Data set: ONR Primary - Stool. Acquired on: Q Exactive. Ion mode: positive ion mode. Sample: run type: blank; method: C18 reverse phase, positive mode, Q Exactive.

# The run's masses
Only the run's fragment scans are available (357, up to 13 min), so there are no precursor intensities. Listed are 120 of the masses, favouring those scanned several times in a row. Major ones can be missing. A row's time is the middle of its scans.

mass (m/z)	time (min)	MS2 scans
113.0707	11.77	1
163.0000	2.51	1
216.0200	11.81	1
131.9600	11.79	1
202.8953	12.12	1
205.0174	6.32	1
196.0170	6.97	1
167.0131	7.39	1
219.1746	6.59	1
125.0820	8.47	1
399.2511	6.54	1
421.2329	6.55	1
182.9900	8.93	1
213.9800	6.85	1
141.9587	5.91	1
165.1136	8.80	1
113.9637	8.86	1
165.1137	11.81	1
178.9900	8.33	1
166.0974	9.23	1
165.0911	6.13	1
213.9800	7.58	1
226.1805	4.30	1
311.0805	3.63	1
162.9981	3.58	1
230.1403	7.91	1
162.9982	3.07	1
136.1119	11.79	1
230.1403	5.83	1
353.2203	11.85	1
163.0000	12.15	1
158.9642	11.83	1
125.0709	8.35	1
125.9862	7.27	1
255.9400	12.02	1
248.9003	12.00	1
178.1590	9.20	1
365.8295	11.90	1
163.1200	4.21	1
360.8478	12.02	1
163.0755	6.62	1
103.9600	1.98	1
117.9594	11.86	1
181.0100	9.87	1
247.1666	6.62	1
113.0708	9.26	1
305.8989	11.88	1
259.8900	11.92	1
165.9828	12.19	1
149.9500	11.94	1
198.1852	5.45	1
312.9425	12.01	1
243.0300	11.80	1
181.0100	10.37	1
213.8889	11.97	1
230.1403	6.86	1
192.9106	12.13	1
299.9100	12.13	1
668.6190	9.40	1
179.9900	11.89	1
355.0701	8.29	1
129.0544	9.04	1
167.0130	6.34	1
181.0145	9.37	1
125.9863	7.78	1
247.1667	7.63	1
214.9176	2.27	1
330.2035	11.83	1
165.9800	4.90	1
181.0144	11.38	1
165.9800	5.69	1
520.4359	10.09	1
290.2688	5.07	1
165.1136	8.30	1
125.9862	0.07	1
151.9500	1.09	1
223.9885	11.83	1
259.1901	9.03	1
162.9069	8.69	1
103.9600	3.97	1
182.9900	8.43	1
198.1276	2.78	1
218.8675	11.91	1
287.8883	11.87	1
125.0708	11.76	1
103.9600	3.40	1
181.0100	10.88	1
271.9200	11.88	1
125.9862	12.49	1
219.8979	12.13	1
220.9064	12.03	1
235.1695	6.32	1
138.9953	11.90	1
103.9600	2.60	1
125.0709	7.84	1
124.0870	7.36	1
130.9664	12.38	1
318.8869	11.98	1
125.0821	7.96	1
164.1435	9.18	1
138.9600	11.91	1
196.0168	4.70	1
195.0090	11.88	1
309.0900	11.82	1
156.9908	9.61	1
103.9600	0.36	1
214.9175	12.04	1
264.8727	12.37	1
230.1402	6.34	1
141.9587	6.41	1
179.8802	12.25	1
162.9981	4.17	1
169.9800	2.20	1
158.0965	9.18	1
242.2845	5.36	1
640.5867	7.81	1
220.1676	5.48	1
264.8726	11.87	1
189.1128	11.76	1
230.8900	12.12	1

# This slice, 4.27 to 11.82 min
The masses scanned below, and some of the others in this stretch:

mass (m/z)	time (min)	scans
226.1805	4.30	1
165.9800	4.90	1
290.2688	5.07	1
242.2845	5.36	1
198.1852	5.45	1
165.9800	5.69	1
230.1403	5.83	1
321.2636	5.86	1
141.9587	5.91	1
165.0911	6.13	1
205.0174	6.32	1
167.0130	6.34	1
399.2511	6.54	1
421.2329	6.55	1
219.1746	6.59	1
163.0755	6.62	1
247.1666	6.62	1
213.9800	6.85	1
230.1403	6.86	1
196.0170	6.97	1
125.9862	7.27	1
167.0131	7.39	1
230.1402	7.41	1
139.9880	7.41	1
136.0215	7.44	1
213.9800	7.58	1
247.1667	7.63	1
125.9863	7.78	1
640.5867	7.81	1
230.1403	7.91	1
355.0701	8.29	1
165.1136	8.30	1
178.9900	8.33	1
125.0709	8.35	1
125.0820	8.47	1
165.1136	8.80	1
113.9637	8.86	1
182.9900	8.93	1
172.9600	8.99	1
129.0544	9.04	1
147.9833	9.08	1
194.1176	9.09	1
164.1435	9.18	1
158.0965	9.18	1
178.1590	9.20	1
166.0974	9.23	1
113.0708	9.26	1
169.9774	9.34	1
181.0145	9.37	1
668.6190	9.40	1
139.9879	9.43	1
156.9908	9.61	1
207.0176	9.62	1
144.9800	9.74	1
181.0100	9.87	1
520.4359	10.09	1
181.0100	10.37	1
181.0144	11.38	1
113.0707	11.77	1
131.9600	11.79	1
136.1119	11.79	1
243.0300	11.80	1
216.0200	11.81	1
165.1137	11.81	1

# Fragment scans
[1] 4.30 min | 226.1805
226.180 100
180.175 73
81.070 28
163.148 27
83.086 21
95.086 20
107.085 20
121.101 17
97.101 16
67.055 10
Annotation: Composition C13H24NO2+; not identified further.
Peak formulas, by exact mass:
  m/z 67.055 C5H7+ (loss of C8H17NO2)
  m/z 81.070 C6H9+ (loss of C7H15NO2)
  m/z 83.086 C6H11+ (loss of C7H13NO2)
  m/z 95.086 C7H11+ (loss of C6H13NO2)
  m/z 97.101 C7H13+ (loss of C6H11NO2)
  m/z 107.085 C8H11+ (loss of C5H13NO2)
  m/z 121.101 C9H13+ (loss of C4H11NO2)
  m/z 163.148 C12H19+ (loss of CH5NO2)
  m/z 180.175 C12H22N+ (loss of CH2O2)
  m/z 226.180 C13H24NO2+ precursor

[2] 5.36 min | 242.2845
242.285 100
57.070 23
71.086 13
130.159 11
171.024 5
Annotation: Composition C16H36N+; not identified further.
Peak formulas, by exact mass:
  m/z 57.070 C4H9+ (loss of C12H27N)
  m/z 71.086 C5H11+ (loss of C11H25N)
  m/z 130.159 C8H20N+ (loss of C8H16)
  m/z 242.285 C16H36N+ precursor

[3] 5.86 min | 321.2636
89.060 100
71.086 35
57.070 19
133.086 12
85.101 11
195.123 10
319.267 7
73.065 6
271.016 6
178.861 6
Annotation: Likely formula C17H36O5 ([M+H]+, ion C17H37O5+).
Peak formulas, by exact mass:
  m/z 57.070 C4H9+
  m/z 71.086 C5H11+
  m/z 73.065 C4H9O+
  m/z 85.101 C6H13+
  m/z 195.123 C8H19O5+ (loss of C9H18)

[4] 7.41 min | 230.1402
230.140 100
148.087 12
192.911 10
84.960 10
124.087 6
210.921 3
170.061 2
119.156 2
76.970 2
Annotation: Best ion formula, uncertain: C12H16N5+. This scan alone may not settle the call.

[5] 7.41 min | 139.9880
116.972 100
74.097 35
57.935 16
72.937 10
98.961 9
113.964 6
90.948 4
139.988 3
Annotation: Reads as inorganic or metal-containing ion.

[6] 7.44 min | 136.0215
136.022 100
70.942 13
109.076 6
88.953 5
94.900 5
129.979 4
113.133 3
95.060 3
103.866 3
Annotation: Reads as inorganic or metal-containing ion.

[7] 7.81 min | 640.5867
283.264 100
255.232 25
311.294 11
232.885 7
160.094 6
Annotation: Composition C39H78NO5+; not identified further.
Peak formulas, by exact mass:
  m/z 255.232 C16H31O2+
  m/z 283.264 C18H35O2+
  m/z 311.294 C20H39O2+

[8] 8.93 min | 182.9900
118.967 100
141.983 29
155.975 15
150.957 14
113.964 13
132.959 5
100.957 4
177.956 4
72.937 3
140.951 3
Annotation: Reads as inorganic or metal-containing ion.

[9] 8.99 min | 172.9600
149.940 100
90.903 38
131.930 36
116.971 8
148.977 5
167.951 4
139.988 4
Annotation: Reads as inorganic or metal-containing ion.

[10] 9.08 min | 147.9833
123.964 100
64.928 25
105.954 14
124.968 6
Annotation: Reads as inorganic or metal-containing ion.

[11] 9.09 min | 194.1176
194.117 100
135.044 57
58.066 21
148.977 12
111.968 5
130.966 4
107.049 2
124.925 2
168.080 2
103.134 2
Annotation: Tentatively (4-carboxyphenyl)methyl-trimethylazanium, C[N+](C)(C)Cc1ccc(C(=O)O)cc1 (C11H16NO2, [M]+).
Possible structures for C11H16NO2 [M]+ (probability):
  (4-carboxyphenyl)methyl-trimethylazanium, C[N+](C)(C)Cc1ccc(C(=O)O)cc1 0.56
  (3-carboxyphenyl)methyl-trimethylazanium, C[N+](C)(C)Cc1cccc(C(=O)O)c1 0.06
  not listed 0.38
Peak formulas, by exact mass:
  m/z 58.066 C3H8N+ (loss of C8H8O2)
  m/z 107.049 C7H7O+ (loss of C4H9NO)
  m/z 135.044 C8H7O2+ (loss of C3H9N)
  m/z 194.117 C11H16NO2+ precursor

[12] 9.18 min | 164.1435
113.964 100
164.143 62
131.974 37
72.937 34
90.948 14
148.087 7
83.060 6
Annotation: Reads as inorganic or metal-containing ion.

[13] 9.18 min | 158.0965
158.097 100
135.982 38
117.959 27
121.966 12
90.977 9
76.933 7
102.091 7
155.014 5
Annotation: Reads as inorganic or metal-containing ion. This scan alone may not settle the call.

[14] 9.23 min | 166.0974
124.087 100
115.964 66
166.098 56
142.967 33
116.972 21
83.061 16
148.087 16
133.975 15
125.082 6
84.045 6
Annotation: Composition C8H12N3O+; not identified further. This scan alone may not settle the call.

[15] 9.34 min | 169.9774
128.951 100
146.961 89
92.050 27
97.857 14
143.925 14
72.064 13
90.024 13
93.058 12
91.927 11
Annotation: Reads as inorganic or metal-containing ion.

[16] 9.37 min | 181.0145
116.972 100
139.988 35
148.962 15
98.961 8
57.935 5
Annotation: Reads as inorganic or metal-containing ion.

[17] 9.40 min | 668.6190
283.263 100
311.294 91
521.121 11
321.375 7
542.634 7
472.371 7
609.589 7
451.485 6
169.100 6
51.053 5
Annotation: Composition C41H82NO5+; not identified further.
Peak formulas, by exact mass:
  m/z 283.263 C18H35O2+
  m/z 311.294 C20H39O2+

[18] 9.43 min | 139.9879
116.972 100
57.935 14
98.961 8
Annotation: Reads as inorganic or metal-containing ion.

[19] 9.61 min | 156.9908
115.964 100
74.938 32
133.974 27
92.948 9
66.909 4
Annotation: Reads as inorganic or metal-containing ion.

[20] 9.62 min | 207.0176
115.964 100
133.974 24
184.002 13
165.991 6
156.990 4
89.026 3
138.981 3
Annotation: Reads as inorganic or metal-containing ion.

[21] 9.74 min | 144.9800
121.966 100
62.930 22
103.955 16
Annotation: Reads as inorganic or metal-containing ion. This scan alone may not settle the call.

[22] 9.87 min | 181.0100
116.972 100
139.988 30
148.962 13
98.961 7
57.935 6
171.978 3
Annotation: Reads as inorganic or metal-containing ion.

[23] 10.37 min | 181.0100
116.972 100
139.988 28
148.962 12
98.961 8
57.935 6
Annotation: Reads as inorganic or metal-containing ion.

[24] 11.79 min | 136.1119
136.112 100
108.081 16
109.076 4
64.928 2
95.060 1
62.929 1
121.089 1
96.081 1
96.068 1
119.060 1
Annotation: Composition C9H14N+; not identified further.
Peak formulas, by exact mass:
  m/z 96.081 C6H10N+ (loss of C3H4)
  m/z 108.081 C7H10N+ (loss of C2H4)
  m/z 136.112 C9H14N+ precursor

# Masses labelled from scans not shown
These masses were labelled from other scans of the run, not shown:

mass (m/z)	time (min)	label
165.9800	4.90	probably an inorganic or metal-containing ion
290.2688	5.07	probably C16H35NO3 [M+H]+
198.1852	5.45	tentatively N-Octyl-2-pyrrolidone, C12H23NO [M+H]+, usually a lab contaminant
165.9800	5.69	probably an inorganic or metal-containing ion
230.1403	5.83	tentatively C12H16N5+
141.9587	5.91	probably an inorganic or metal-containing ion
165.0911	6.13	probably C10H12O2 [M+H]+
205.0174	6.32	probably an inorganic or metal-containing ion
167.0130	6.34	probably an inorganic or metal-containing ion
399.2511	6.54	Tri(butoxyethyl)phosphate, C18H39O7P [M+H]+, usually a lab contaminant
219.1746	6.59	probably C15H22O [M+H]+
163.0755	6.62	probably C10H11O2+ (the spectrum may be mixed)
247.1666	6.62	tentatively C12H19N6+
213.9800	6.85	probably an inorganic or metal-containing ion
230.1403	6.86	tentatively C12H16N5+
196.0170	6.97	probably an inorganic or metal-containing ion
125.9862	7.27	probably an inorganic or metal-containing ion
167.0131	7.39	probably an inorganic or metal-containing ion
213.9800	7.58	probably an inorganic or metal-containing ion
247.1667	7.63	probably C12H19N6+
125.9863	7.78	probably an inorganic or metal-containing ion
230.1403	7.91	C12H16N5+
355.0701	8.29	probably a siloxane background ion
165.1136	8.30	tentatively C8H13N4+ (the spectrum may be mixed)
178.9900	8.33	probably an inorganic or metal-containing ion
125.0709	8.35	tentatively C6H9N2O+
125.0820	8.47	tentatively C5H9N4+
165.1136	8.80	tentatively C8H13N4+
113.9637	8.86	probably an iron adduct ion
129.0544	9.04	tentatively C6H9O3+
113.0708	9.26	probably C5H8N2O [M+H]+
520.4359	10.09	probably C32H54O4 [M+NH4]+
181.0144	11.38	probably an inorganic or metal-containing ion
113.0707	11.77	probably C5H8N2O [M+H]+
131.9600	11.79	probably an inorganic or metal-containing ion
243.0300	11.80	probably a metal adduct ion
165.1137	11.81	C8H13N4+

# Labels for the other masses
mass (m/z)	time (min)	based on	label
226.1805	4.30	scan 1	C13H24NO2+
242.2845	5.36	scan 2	C16H36N+
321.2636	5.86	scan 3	probably C17H36O5 [M+H]+
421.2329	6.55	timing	probably [M+Na]+ of the molecule that gives 399.2511 (Tri(butoxyethyl)phosphate), usually a lab contaminant
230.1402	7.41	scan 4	tentatively C12H16N5+
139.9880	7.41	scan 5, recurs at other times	probably an inorganic or metal-containing ion (perhaps background, or a peak's tail)
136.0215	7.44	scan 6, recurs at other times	probably an inorganic or metal-containing ion (perhaps background, or a peak's tail)
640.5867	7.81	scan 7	C39H78NO5+
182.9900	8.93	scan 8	probably an inorganic or metal-containing ion
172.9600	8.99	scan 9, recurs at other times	probably an inorganic or metal-containing ion (perhaps background, or a peak's tail)
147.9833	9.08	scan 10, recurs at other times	probably an inorganic or metal-containing ion (perhaps background, or a peak's tail)
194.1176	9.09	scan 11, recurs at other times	tentatively (4-carboxyphenyl)methyl-trimethylazanium, C11H16NO2 [M]+, usually a lab contaminant (perhaps background, or a peak's tail)
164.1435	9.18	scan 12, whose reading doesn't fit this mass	not assigned
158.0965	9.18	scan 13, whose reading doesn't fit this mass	not assigned
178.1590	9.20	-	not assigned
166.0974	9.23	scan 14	probably C8H12N3O+
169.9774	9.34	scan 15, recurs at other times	probably an inorganic or metal-containing ion (perhaps background, or a peak's tail)
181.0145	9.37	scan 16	probably an inorganic or metal-containing ion
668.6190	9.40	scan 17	C41H82NO5+
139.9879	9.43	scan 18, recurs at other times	probably an inorganic or metal-containing ion (perhaps background, or a peak's tail)
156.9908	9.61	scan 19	probably an inorganic or metal-containing ion
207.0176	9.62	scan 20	probably an inorganic or metal-containing ion
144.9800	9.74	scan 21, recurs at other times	probably an inorganic or metal-containing ion (perhaps background, or a peak's tail)
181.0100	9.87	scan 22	probably an inorganic or metal-containing ion
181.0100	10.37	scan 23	probably an inorganic or metal-containing ion
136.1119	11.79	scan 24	C9H14N+
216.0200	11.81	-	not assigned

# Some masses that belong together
- At 6.54 min, 2 masses probably come from one molecule, Tri(butoxyethyl)phosphate (C18H39O7P), usually a lab contaminant: 399.2511 [M+H]+ and 421.2329 [M+Na]+.